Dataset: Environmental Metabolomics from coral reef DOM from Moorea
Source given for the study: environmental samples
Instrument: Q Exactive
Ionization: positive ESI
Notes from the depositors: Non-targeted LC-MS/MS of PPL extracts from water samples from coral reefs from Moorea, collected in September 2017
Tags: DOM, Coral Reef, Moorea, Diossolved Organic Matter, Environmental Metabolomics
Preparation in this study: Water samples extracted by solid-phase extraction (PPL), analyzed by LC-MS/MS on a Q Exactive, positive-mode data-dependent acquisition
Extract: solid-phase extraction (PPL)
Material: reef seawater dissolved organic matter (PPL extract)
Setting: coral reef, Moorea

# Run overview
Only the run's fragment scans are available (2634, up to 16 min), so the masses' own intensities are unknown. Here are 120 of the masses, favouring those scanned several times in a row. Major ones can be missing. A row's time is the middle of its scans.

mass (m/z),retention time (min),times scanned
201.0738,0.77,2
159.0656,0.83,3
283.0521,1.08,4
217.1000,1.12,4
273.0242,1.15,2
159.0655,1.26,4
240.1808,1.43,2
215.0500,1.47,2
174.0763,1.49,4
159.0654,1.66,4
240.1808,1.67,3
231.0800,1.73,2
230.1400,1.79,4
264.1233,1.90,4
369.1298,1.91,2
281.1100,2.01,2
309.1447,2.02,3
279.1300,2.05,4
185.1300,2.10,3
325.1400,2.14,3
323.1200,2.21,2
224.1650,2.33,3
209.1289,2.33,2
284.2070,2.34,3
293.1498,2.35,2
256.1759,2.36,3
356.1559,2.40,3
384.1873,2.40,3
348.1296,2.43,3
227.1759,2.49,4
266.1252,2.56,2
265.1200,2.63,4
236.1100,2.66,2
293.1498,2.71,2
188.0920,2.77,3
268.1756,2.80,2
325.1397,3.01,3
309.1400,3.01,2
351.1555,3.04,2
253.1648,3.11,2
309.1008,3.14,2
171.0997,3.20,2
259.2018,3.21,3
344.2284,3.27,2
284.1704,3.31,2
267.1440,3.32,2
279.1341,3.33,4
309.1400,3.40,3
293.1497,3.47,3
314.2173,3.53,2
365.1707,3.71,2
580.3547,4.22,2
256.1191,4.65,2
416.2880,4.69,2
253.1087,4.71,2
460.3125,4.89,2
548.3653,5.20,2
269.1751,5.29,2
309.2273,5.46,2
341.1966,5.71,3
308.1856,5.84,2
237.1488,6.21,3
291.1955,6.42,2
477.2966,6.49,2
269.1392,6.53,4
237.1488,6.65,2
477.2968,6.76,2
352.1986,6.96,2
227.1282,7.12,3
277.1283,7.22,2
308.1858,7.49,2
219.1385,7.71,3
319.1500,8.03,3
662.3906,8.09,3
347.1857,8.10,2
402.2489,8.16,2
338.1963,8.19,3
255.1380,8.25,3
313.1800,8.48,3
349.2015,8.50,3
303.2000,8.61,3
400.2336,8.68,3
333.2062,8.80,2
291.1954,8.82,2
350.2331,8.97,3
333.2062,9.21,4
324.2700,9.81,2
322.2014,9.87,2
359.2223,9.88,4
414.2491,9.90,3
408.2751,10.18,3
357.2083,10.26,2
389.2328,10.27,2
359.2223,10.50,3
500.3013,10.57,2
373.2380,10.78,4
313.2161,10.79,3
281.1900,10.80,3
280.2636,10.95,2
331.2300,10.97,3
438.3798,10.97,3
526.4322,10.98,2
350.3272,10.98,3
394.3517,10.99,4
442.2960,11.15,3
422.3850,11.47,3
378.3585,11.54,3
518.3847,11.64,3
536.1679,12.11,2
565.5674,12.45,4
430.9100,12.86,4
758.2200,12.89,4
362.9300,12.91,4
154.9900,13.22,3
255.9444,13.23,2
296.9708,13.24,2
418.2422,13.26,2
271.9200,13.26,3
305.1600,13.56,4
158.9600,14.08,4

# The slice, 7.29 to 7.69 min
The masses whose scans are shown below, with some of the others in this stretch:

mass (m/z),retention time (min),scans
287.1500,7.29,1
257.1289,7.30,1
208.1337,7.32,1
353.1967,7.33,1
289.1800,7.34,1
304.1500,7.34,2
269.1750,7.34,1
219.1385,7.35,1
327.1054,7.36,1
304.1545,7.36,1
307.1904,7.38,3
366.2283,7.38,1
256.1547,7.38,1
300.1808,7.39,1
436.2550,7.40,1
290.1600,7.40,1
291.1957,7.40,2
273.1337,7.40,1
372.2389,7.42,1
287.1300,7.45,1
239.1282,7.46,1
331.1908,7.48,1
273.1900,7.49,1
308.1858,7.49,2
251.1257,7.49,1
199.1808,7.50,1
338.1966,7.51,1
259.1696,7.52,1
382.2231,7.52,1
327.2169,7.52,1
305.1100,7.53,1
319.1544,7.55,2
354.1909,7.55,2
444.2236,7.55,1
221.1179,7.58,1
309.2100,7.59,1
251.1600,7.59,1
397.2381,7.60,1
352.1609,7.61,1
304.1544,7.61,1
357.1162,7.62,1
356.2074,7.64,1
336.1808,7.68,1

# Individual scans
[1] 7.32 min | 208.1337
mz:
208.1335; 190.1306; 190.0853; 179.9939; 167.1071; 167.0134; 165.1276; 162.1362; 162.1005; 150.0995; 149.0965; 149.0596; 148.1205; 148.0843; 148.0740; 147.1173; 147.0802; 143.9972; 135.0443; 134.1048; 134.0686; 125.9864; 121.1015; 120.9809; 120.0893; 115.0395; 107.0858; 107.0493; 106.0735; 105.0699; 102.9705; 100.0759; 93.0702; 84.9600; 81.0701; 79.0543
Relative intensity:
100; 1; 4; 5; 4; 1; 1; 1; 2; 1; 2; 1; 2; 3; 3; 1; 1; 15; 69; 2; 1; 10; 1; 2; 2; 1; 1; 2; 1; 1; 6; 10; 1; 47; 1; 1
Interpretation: Composition C12H18NO2+; not identified further. Estimated probability 1.00. Likely class: Benzene and substituted derivatives.
Annotated peaks: m/z 100.0759 C5H10NO+; m/z 135.0443 C8H7O2+ (C4H11N lost); m/z 167.1071 C10H15O2+ (C2H3N lost); m/z 208.1335 C12H18NO2+ precursor

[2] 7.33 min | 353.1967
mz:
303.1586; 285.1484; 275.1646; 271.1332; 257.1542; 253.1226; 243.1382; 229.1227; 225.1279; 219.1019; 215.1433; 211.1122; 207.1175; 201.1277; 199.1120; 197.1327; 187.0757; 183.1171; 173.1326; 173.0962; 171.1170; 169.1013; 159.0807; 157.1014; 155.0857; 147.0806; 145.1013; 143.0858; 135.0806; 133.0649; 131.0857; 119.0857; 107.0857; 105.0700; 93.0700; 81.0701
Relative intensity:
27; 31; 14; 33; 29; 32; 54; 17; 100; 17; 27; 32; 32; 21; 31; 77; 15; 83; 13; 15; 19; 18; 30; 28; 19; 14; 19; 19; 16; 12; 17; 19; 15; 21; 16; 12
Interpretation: Ion C19H29O6+, likely [M+H]+ of C19H28O6; structure open. Estimated probability 0.96.
Annotated peaks: m/z 81.0701 C6H9+; m/z 93.0700 C7H9+; m/z 105.0700 C8H9+; m/z 107.0857 C8H11+; m/z 119.0857 C9H11+; m/z 133.0649 C9H9O+; m/z 135.0806 C9H11O+; m/z 143.0858 C11H11+; m/z 147.0806 C10H11O+; m/z 155.0857 C12H11+; m/z 157.1014 C12H13+; m/z 159.0807 C11H11O+; m/z 169.1013 C13H13+; m/z 171.1170 C13H15+; m/z 173.0962 C12H13O+; m/z 173.1326 C13H17+; m/z 183.1171 C14H15+; m/z 187.0757 C12H11O2+; m/z 201.1277 C14H17O+; m/z 207.1175 C16H15+; m/z 215.1433 C15H19O+; m/z 219.1019 C13H15O3+; m/z 225.1279 C16H17O+; m/z 243.1382 C16H19O2+; m/z 253.1226 C17H17O2+; m/z 257.1542 C17H21O2+; m/z 271.1332 C17H19O3+; m/z 275.1646 C17H23O3+ (C2H6O3 lost); m/z 285.1484 C18H21O3+; m/z 303.1586 C18H23O4+

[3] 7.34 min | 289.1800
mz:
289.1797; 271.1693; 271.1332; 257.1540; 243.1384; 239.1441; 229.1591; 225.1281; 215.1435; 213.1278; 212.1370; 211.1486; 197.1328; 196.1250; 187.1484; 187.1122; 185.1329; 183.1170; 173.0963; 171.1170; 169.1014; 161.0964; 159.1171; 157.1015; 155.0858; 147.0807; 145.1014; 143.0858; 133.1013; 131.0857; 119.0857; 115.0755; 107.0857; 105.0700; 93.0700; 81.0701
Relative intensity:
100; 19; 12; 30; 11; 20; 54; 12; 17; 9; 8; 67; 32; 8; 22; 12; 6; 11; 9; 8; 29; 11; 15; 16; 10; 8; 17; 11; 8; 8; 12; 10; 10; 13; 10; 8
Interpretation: Composition C18H25O3+; not identified further. Estimated probability 1.00.
Annotated peaks: m/z 81.0701 C6H9+; m/z 93.0700 C7H9+; m/z 105.0700 C8H9+; m/z 107.0857 C8H11+; m/z 115.0755 C6H11O2+; m/z 119.0857 C9H11+; m/z 133.1013 C10H13+; m/z 143.0858 C11H11+; m/z 147.0807 C10H11O+; m/z 155.0858 C12H11+; m/z 157.1015 C12H13+; m/z 159.1171 C12H15+; m/z 161.0964 C11H13O+; m/z 169.1014 C13H13+; m/z 171.1170 C13H15+; m/z 173.0963 C12H13O+; m/z 183.1170 C14H15+; m/z 185.1329 C14H17+; m/z 187.1122 C13H15O+; m/z 187.1484 C14H19+; m/z 196.1250 C15H16+•; m/z 197.1328 C15H17+ (C3H8O3 lost); m/z 211.1486 C16H19+ (C2H6O3 lost); m/z 213.1278 C15H17O+ (C3H8O2 lost); m/z 215.1435 C15H19O+ (C3H6O2 lost); m/z 225.1281 C16H17O+; m/z 229.1591 C16H21O+ (C2H4O2 lost); m/z 239.1441 C17H19O+; m/z 243.1384 C16H19O2+ (C2H6O lost); m/z 257.1540 C17H21O2+ (CH4O lost); m/z 271.1693 C18H23O2+ (H2O lost); m/z 289.1797 C18H25O3+ precursor

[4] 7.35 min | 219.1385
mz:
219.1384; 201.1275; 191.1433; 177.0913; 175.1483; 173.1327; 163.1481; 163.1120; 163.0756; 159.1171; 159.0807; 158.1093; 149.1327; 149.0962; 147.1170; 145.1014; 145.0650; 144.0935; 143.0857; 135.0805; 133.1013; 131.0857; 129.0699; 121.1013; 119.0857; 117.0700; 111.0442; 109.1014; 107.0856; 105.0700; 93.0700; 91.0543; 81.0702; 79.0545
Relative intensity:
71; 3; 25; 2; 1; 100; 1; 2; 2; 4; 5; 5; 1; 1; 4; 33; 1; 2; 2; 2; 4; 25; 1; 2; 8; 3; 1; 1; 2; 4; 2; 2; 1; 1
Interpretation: Composition C14H19O2+; not identified further. Estimated probability 1.00.
Annotated peaks: m/z 105.0700 C8H9+; m/z 119.0857 C9H11+; m/z 159.0807 C11H11O+ (C3H8O lost); m/z 173.1327 C13H17+ (CH2O2 lost); m/z 191.1433 C13H19O+ (CO lost); m/z 219.1384 C14H19O2+ precursor

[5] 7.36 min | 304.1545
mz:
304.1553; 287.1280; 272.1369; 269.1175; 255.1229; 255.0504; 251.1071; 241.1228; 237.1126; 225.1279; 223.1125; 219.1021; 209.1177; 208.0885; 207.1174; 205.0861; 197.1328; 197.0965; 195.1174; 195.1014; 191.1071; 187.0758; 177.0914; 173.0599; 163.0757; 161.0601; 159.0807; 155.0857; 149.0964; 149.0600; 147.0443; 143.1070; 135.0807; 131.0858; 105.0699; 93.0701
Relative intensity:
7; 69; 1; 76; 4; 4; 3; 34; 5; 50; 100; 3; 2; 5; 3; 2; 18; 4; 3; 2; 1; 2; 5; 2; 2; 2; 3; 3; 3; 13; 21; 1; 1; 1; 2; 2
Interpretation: Ion C17H22NO4+, likely [M+NH4]+ of C17H18O4; structure open. Estimated probability 0.94.
Annotated peaks: m/z 147.0443 C9H7O2+; m/z 149.0600 C9H9O2+; m/z 177.0914 C11H13O2+; m/z 197.0965 C14H13O+; m/z 197.1328 C15H17+; m/z 223.1125 C16H15O+; m/z 225.1279 C16H17O+ (CH5NO3 lost); m/z 237.1126 C13H17O4+ (C4H5N lost); m/z 241.1228 C16H17O2+ (CH5NO2 lost); m/z 269.1175 C17H17O3+ (H2O + NH3 lost); m/z 287.1280 C17H19O4+ (NH3 lost); m/z 304.1553 C17H22NO4+ precursor

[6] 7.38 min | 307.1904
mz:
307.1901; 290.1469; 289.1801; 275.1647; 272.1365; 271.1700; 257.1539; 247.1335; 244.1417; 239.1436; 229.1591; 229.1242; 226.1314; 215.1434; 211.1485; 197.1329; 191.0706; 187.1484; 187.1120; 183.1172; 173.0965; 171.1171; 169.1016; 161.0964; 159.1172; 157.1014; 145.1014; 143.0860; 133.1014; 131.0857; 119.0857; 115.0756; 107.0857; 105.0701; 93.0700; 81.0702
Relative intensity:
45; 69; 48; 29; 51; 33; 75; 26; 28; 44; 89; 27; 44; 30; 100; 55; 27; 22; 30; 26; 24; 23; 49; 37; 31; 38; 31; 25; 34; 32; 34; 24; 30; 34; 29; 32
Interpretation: Composition C18H27O4+; not identified further. Estimated probability 0.93.
Annotated peaks: m/z 81.0702 C6H9+; m/z 93.0700 C7H9+; m/z 105.0701 C8H9+; m/z 107.0857 C8H11+; m/z 115.0756 C6H11O2+; m/z 119.0857 C9H11+; m/z 133.1014 C10H13+; m/z 143.0860 C11H11+; m/z 157.1014 C12H13+; m/z 159.1172 C12H15+; m/z 161.0964 C11H13O+; m/z 171.1171 C13H15+; m/z 173.0965 C12H13O+; m/z 187.1120 C13H15O+; m/z 187.1484 C14H19+; m/z 191.0706 C11H11O3+; m/z 197.1329 C15H17+; m/z 211.1485 C16H19+; m/z 215.1434 C15H19O+ (C3H8O3 lost); m/z 229.1591 C16H21O+ (C2H6O3 lost); m/z 239.1436 C17H19O+; m/z 247.1335 C15H19O3+ (C3H8O lost); m/z 257.1539 C17H21O2+; m/z 271.1700 C18H23O2+ (2 H2O lost); m/z 275.1647 C17H23O3+ (CH4O lost); m/z 289.1801 C18H25O3+ (H2O lost); m/z 307.1901 C18H27O4+ precursor

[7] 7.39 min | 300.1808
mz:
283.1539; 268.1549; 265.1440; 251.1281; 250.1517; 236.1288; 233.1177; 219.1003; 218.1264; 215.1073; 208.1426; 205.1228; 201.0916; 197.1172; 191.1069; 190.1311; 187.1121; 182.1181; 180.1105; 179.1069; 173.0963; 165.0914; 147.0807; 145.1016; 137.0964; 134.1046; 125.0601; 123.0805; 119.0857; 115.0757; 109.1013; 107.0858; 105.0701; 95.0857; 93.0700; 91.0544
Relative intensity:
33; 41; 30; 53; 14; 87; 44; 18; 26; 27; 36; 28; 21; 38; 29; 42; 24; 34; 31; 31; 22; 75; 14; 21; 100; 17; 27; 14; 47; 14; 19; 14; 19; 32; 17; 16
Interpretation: Composition C15H26NO5+; not identified further. Estimated probability 0.98.
Annotated peaks: m/z 91.0544 C7H7+; m/z 93.0700 C7H9+; m/z 95.0857 C7H11+; m/z 105.0701 C8H9+; m/z 107.0858 C8H11+; m/z 109.1013 C8H13+; m/z 115.0757 C6H11O2+; m/z 119.0857 C9H11+; m/z 123.0805 C8H11O+; m/z 125.0601 C7H9O2+; m/z 137.0964 C9H13O+; m/z 147.0807 C10H11O+; m/z 165.0914 C10H13O2+; m/z 173.0963 C12H13O+; m/z 179.1069 C11H15O2+; m/z 182.1181 C10H16NO2+; m/z 187.1121 C13H15O+; m/z 191.1069 C12H15O2+; m/z 197.1172 C11H17O3+; m/z 201.0916 C13H13O2+; m/z 205.1228 C13H17O2+; m/z 215.1073 C14H15O2+; m/z 233.1177 C14H17O3+; m/z 236.1288 C13H18NO3+; m/z 251.1281 C14H19O4+; m/z 265.1440 C15H21O4+ (H2O + NH3 lost); m/z 268.1549 C14H22NO4+ (CH4O lost); m/z 283.1539 C15H23O5+ (NH3 lost)

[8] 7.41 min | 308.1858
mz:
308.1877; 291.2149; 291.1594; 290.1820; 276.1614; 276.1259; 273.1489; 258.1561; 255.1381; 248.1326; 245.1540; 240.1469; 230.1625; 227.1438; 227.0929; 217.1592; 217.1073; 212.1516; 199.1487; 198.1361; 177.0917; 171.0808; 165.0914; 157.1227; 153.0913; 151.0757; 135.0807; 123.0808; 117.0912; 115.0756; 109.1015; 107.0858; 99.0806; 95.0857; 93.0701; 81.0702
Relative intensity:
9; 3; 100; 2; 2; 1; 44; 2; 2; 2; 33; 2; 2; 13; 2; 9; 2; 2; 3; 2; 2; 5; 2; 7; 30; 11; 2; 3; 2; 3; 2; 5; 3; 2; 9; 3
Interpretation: Ion C17H26NO4+, likely [M+NH4]+ of C17H22O4; structure open. Estimated probability 0.98.
Annotated peaks: m/z 93.0701 C7H9+; m/z 107.0858 C8H11+; m/z 151.0757 C9H11O2+; m/z 153.0913 C9H13O2+; m/z 157.1227 C9H17O2+; m/z 217.1592 C15H21O+ (C2H5NO3 lost); m/z 227.1438 C16H19O+; m/z 245.1540 C16H21O2+ (CH5NO2 lost); m/z 273.1489 C17H21O3+ (H2O + NH3 lost); m/z 291.1594 C17H23O4+ (NH3 lost); m/z 308.1877 C17H26NO4+ precursor

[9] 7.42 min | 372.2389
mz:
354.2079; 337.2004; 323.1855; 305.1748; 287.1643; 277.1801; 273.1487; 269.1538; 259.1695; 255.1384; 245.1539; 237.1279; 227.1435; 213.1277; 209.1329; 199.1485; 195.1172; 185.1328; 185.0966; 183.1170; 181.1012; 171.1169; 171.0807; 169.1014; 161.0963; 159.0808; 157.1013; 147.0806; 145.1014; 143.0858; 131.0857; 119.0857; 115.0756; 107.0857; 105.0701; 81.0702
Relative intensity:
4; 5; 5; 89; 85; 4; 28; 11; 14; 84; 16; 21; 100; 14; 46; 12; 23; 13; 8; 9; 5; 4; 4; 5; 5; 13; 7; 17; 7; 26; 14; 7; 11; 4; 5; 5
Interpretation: Ion C19H34NO6+, likely [M+NH4]+ of C19H30O6; structure open. Estimated probability 0.97.
Annotated peaks: m/z 81.0702 C6H9+; m/z 105.0701 C8H9+; m/z 115.0756 C6H11O2+; m/z 119.0857 C9H11+; m/z 143.0858 C11H11+; m/z 147.0806 C10H11O+; m/z 157.1013 C12H13+; m/z 159.0808 C11H11O+; m/z 161.0963 C11H13O+; m/z 169.1014 C13H13+; m/z 171.0807 C12H11O+; m/z 181.1012 C14H13+; m/z 183.1170 C14H15+; m/z 185.0966 C13H13O+; m/z 185.1328 C14H17+; m/z 195.1172 C15H15+; m/z 199.1485 C15H19+; m/z 209.1329 C16H17+; m/z 227.1435 C16H19O+; m/z 245.1539 C16H21O2+; m/z 255.1384 C17H19O2+; m/z 259.1695 C17H23O2+; m/z 269.1538 C18H21O2+; m/z 273.1487 C17H21O3+; m/z 277.1801 C17H25O3+; m/z 287.1643 C18H23O3+; m/z 305.1748 C18H25O4+; m/z 323.1855 C18H27O5+; m/z 337.2004 C19H29O5+ (H2O + NH3 lost)

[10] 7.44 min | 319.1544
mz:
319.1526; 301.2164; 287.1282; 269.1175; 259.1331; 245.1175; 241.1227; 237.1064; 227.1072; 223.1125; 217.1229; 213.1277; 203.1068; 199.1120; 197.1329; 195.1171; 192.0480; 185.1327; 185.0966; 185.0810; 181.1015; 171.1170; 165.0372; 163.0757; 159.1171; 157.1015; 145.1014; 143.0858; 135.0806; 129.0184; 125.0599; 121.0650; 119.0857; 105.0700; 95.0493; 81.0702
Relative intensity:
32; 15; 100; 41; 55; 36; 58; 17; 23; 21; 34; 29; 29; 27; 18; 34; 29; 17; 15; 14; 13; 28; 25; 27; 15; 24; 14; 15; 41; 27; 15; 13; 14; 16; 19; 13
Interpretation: Composition C18H23O5+; not identified further. Estimated probability 1.00.
Annotated peaks: m/z 81.0702 C6H9+; m/z 95.0493 C6H7O+; m/z 105.0700 C8H9+; m/z 119.0857 C9H11+; m/z 121.0650 C8H9O+; m/z 125.0599 C7H9O2+; m/z 129.0184 C5H5O4+; m/z 135.0806 C9H11O+; m/z 143.0858 C11H11+; m/z 157.1015 C12H13+; m/z 159.1171 C12H15+; m/z 163.0757 C10H11O2+; m/z 171.1170 C13H15+; m/z 181.1015 C14H13+; m/z 185.0810 C9H13O4+; m/z 185.0966 C13H13O+; m/z 185.1327 C14H17+; m/z 195.1171 C15H15+; m/z 197.1329 C15H17+; m/z 199.1120 C14H15O+; m/z 203.1068 C13H15O2+; m/z 213.1277 C15H17O+; m/z 217.1229 C14H17O2+; m/z 223.1125 C16H15O+; m/z 227.1072 C15H15O2+ (C3H8O3 lost); m/z 241.1227 C16H17O2+ (C2H6O3 lost); m/z 245.1175 C15H17O3+ (C3H6O2 lost); m/z 259.1331 C16H19O3+ (C2H4O2 lost); m/z 269.1175 C17H17O3+; m/z 287.1282 C17H19O4+ (CH4O lost); m/z 319.1526 C18H23O5+ precursor

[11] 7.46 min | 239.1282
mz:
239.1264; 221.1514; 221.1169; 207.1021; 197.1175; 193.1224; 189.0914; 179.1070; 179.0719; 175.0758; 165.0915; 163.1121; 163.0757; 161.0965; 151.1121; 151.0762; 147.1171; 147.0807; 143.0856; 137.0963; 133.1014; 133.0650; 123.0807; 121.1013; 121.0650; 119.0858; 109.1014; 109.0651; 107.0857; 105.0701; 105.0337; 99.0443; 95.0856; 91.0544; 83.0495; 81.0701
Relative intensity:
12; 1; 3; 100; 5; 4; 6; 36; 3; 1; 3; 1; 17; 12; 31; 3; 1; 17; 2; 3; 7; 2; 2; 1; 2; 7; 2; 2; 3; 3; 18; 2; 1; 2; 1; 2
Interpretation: Composition C13H19O4+; not identified further. Estimated probability 1.00.
Annotated peaks: m/z 105.0337 C7H5O+; m/z 119.0858 C9H11+; m/z 133.1014 C10H13+; m/z 147.0807 C10H11O+ (C3H8O3 lost); m/z 151.1121 C10H15O+ (C3H4O3 lost); m/z 161.0965 C11H13O+ (C2H6O3 lost); m/z 163.0757 C10H11O2+ (C3H8O2 lost); m/z 179.1070 C11H15O2+ (C2H4O2 lost); m/z 189.0914 C12H13O2+; m/z 193.1224 C12H17O2+ (CH2O2 lost); m/z 197.1175 C11H17O3+ (C2H2O lost); m/z 207.1021 C12H15O3+ (CH4O lost); m/z 239.1264 C13H19O4+ precursor

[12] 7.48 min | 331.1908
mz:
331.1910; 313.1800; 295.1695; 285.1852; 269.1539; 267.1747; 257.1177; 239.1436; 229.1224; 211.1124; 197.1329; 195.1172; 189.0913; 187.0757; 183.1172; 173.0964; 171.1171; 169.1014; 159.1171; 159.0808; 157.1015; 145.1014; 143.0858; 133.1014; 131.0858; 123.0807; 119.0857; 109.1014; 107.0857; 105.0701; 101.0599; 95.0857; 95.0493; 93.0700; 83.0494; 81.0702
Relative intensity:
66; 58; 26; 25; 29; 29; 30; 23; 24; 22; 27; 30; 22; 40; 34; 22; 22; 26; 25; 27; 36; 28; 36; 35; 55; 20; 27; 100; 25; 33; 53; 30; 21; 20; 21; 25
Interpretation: Composition C20H27O4+; not identified further. Estimated probability 0.99.
Annotated peaks: m/z 81.0702 C6H9+; m/z 83.0494 C5H7O+; m/z 93.0700 C7H9+; m/z 95.0493 C6H7O+; m/z 95.0857 C7H11+; m/z 101.0599 C5H9O2+; m/z 105.0701 C8H9+; m/z 107.0857 C8H11+; m/z 109.1014 C8H13+; m/z 119.0857 C9H11+; m/z 123.0807 C8H11O+; m/z 133.1014 C10H13+; m/z 143.0858 C11H11+; m/z 157.1015 C12H13+; m/z 159.0808 C11H11O+; m/z 159.1171 C12H15+; m/z 169.1014 C13H13+; m/z 171.1171 C13H15+; m/z 173.0964 C12H13O+; m/z 183.1172 C14H15+; m/z 187.0757 C12H11O2+; m/z 189.0913 C12H13O2+; m/z 195.1172 C15H15+; m/z 197.1329 C15H17+; m/z 211.1124 C15H15O+; m/z 229.1224 C15H17O2+; m/z 239.1436 C17H19O+ (C3H8O3 lost); m/z 257.1177 C16H17O3+ (C4H10O lost); m/z 267.1747 C19H23O+ (CH2O2 + H2O lost); m/z 269.1539 C18H21O2+ (C2H6O2 lost); m/z 285.1852 C19H25O2+ (CH2O2 lost); m/z 295.1695 C20H23O2+ (2 H2O lost); m/z 313.1800 C20H25O3+ (H2O lost); m/z 331.1910 C20H27O4+ precursor

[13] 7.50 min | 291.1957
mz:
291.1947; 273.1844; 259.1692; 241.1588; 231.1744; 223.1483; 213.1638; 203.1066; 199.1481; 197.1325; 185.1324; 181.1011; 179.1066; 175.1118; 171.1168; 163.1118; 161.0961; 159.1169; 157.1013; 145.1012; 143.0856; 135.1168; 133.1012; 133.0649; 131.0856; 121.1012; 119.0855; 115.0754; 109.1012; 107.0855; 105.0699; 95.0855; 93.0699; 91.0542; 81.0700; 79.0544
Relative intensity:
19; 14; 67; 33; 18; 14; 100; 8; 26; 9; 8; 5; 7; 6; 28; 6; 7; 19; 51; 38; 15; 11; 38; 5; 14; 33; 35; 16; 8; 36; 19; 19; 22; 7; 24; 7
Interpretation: Composition C18H27O3+; not identified further. Estimated probability 1.00.
Annotated peaks: m/z 79.0544 C6H7+; m/z 81.0700 C6H9+; m/z 91.0542 C7H7+; m/z 93.0699 C7H9+; m/z 95.0855 C7H11+; m/z 105.0699 C8H9+; m/z 107.0855 C8H11+; m/z 109.1012 C8H13+; m/z 115.0754 C6H11O2+; m/z 119.0855 C9H11+; m/z 121.1012 C9H13+; m/z 133.0649 C9H9O+; m/z 133.1012 C10H13+; m/z 135.1168 C10H15+; m/z 143.0856 C11H11+; m/z 157.1013 C12H13+; m/z 159.1169 C12H15+; m/z 161.0961 C11H13O+; m/z 163.1118 C11H15O+; m/z 171.1168 C13H15+; m/z 175.1118 C12H15O+; m/z 179.1066 C11H15O2+; m/z 185.1324 C14H17+; m/z 197.1325 C15H17+; m/z 199.1481 C15H19+ (C3H8O3 lost); m/z 203.1066 C13H15O2+ (C5H12O lost); m/z 213.1638 C16H21+ (C2H6O3 lost); m/z 223.1483 C17H19+; m/z 231.1744 C16H23O+ (C2H4O2 lost); m/z 241.1588 C17H21O+; m/z 259.1692 C17H23O2+ (CH4O lost); m/z 273.1844 C18H25O2+ (H2O lost); m/z 291.1947 C18H27O3+ precursor

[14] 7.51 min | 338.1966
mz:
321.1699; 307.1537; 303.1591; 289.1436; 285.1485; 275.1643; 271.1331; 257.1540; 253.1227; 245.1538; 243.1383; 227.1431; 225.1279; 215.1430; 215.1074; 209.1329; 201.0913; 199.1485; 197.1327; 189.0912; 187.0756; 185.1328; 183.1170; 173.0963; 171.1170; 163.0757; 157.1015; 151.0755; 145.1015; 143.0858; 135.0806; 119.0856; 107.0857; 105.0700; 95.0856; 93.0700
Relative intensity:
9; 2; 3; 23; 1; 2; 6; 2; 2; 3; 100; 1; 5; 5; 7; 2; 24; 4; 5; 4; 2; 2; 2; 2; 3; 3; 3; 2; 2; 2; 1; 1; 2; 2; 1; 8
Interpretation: Ion C18H28NO5+, likely [M+NH4]+ of C18H24O5; structure open. Estimated probability 1.00.
Annotated peaks: m/z 93.0700 C7H9+; m/z 197.1327 C15H17+; m/z 199.1485 C15H19+; m/z 215.1430 C15H19O+; m/z 225.1279 C16H17O+; m/z 243.1383 C16H19O2+; m/z 271.1331 C17H19O3+; m/z 289.1436 C17H21O4+; m/z 321.1699 C18H25O5+ (NH3 lost)

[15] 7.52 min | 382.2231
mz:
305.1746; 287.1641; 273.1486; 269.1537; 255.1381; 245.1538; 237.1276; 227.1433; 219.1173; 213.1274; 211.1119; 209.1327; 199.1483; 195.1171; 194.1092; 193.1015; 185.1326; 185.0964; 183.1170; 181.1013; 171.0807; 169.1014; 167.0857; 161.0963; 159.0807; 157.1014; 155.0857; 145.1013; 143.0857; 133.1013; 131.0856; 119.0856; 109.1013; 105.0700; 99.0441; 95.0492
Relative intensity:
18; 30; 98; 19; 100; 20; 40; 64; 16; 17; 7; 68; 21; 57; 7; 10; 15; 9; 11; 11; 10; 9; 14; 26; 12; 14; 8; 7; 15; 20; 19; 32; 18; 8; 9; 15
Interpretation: Ion C20H32NO6+, likely [M+NH4]+ of C20H28O6; structure open. Estimated probability 0.98.
Annotated peaks: m/z 95.0492 C6H7O+; m/z 99.0441 C5H7O2+; m/z 105.0700 C8H9+; m/z 109.1013 C8H13+; m/z 119.0856 C9H11+; m/z 133.1013 C10H13+; m/z 143.0857 C11H11+; m/z 155.0857 C12H11+; m/z 157.1014 C12H13+; m/z 159.0807 C11H11O+; m/z 161.0963 C11H13O+; m/z 167.0857 C13H11+; m/z 169.1014 C13H13+; m/z 171.0807 C12H11O+; m/z 181.1013 C14H13+; m/z 183.1170 C14H15+; m/z 185.0964 C13H13O+; m/z 185.1326 C14H17+; m/z 193.1015 C15H13+; m/z 195.1171 C15H15+; m/z 199.1483 C15H19+; m/z 209.1327 C16H17+; m/z 219.1173 C17H15+; m/z 237.1276 C17H17O+; m/z 245.1538 C16H21O2+; m/z 255.1381 C17H19O2+; m/z 269.1537 C18H21O2+; m/z 273.1486 C17H21O3+; m/z 287.1641 C18H23O3+; m/z 305.1746 C18H25O4+ (C2H7NO2 lost)

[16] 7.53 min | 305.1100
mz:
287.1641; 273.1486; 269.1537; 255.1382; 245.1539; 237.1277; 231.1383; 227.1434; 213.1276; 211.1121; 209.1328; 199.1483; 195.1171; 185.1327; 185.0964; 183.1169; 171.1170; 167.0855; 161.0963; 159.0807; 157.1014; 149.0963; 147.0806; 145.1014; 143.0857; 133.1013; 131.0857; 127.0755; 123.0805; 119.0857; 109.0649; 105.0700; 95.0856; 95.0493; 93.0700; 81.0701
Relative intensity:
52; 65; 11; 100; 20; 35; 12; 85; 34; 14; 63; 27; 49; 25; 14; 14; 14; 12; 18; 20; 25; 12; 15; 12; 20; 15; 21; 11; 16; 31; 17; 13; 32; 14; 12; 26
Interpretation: Small ions: 149.0963 C10H13O+, 127.0755 C7H11O2+, 123.0805 C8H11O+, 119.0857 C9H11+, 109.0649 C7H9O+, 105.0700 C8H9+, 95.0856 C7H11+, 95.0493 C6H7O+, 93.0700 C7H9+, 81.0701 C6H9+.

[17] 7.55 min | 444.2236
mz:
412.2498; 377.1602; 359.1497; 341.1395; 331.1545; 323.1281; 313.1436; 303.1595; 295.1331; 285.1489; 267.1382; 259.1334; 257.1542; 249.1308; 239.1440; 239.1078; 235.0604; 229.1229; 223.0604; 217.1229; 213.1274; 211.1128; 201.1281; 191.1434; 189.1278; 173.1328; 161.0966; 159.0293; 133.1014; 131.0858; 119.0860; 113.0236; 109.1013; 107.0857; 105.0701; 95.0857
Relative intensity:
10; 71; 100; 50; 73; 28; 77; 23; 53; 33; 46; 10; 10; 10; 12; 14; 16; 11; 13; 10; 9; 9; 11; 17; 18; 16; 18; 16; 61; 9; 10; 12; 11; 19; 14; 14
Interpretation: Ion C21H34NO9+, likely [M+NH4]+ of C21H30O9; structure open. Estimated probability 0.99.
Annotated peaks: m/z 95.0857 C7H11+; m/z 105.0701 C8H9+; m/z 107.0857 C8H11+; m/z 109.1013 C8H13+; m/z 113.0236 C5H5O3+; m/z 119.0860 C9H11+; m/z 133.1014 C10H13+; m/z 159.0293 C6H7O5+; m/z 161.0966 C11H13O+; m/z 173.1328 C13H17+; m/z 189.1278 C13H17O+; m/z 191.1434 C13H19O+; m/z 201.1281 C14H17O+; m/z 211.1128 C15H15O+; m/z 213.1274 C15H17O+; m/z 217.1229 C14H17O2+; m/z 223.0604 C11H11O5+; m/z 229.1229 C15H17O2+; m/z 235.0604 C12H11O5+; m/z 239.1078 C16H15O2+; m/z 239.1440 C17H19O+; m/z 267.1382 C18H19O2+; m/z 285.1489 C18H21O3+; m/z 295.1331 C19H19O3+; m/z 303.1595 C18H23O4+; m/z 313.1436 C19H21O4+; m/z 331.1545 C19H23O5+; m/z 341.1395 C20H21O5+; m/z 359.1497 C20H23O6+; m/z 377.1602 C20H25O7+

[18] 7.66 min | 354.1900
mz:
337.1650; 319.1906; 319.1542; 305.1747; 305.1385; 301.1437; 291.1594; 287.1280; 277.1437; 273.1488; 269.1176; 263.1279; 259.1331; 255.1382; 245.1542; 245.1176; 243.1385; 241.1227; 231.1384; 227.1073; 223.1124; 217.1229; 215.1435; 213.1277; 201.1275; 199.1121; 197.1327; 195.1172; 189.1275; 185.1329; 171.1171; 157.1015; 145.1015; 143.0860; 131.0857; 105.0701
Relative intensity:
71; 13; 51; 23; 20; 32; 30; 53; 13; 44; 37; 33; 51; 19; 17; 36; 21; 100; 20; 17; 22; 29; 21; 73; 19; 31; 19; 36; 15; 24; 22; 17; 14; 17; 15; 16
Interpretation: Reads as calcium adduct ion (CaC18H34O2S+). Estimated probability 0.63.

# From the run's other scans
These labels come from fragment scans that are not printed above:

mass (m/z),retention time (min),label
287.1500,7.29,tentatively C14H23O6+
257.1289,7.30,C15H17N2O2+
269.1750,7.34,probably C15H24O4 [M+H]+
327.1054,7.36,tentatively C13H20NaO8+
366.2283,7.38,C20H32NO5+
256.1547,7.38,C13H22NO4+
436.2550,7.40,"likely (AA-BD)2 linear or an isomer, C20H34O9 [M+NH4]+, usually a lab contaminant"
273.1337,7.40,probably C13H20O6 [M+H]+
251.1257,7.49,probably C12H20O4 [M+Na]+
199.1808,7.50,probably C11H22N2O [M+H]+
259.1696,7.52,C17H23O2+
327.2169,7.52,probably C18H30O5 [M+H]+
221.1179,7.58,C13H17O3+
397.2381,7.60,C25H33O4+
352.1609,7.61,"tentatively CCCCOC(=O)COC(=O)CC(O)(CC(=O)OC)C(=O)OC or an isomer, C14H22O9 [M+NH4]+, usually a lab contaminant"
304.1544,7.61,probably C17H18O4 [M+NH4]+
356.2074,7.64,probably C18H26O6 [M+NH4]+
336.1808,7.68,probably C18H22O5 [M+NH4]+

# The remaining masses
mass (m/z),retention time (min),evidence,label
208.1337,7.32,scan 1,C12H18NO2+
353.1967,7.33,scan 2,probably C19H28O6 [M+H]+
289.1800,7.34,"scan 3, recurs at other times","C18H25O3+ (perhaps background, or a peak's tail)"
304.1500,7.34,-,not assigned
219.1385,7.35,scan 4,C14H19O2+
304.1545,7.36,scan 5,probably C17H18O4 [M+NH4]+
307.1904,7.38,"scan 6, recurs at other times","C18H27O4+ (perhaps background, or a peak's tail)"
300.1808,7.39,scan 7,C15H26NO5+
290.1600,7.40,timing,probably [M+NH4]+ of the molecule that gives 273.1337 (C13H20O6)
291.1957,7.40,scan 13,C18H27O3+
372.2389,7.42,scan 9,probably C19H30O6 [M+NH4]+
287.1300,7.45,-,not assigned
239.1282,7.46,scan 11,C13H19O4+
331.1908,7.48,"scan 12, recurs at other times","C20H27O4+ (perhaps background, or a peak's tail)"
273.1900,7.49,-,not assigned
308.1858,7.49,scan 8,probably C17H22O4 [M+NH4]+
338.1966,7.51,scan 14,probably C18H24O5 [M+NH4]+
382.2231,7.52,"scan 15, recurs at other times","probably C20H28O6 [M+NH4]+ (perhaps background, or a peak's tail)"
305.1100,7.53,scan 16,not assigned
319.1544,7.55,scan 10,C18H23O5+
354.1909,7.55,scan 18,probably a calcium adduct ion
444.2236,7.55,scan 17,probably C21H30O9 [M+NH4]+
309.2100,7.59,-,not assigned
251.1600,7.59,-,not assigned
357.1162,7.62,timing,"probably [M+Na]+ of the molecule that gives 352.1609 (tentatively CCCCOC(=O)COC(=O)CC(O)(CC(=O)OC)C(=O)OC or an isomer), usually a lab contaminant"

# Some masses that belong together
- At 7.40 min, 2 masses probably come from one molecule, C13H20O6: 273.1337 [M+H]+ and 290.1600 [M+NH4]+.
- At 7.61 min, 2 masses probably come from one molecule, tentatively CCCCOC(=O)COC(=O)CC(O)(CC(=O)OC)C(=O)OC or an isomer (C14H22O9), usually a lab contaminant: 352.1609 [M+NH4]+ and 357.1162 [M+Na]+.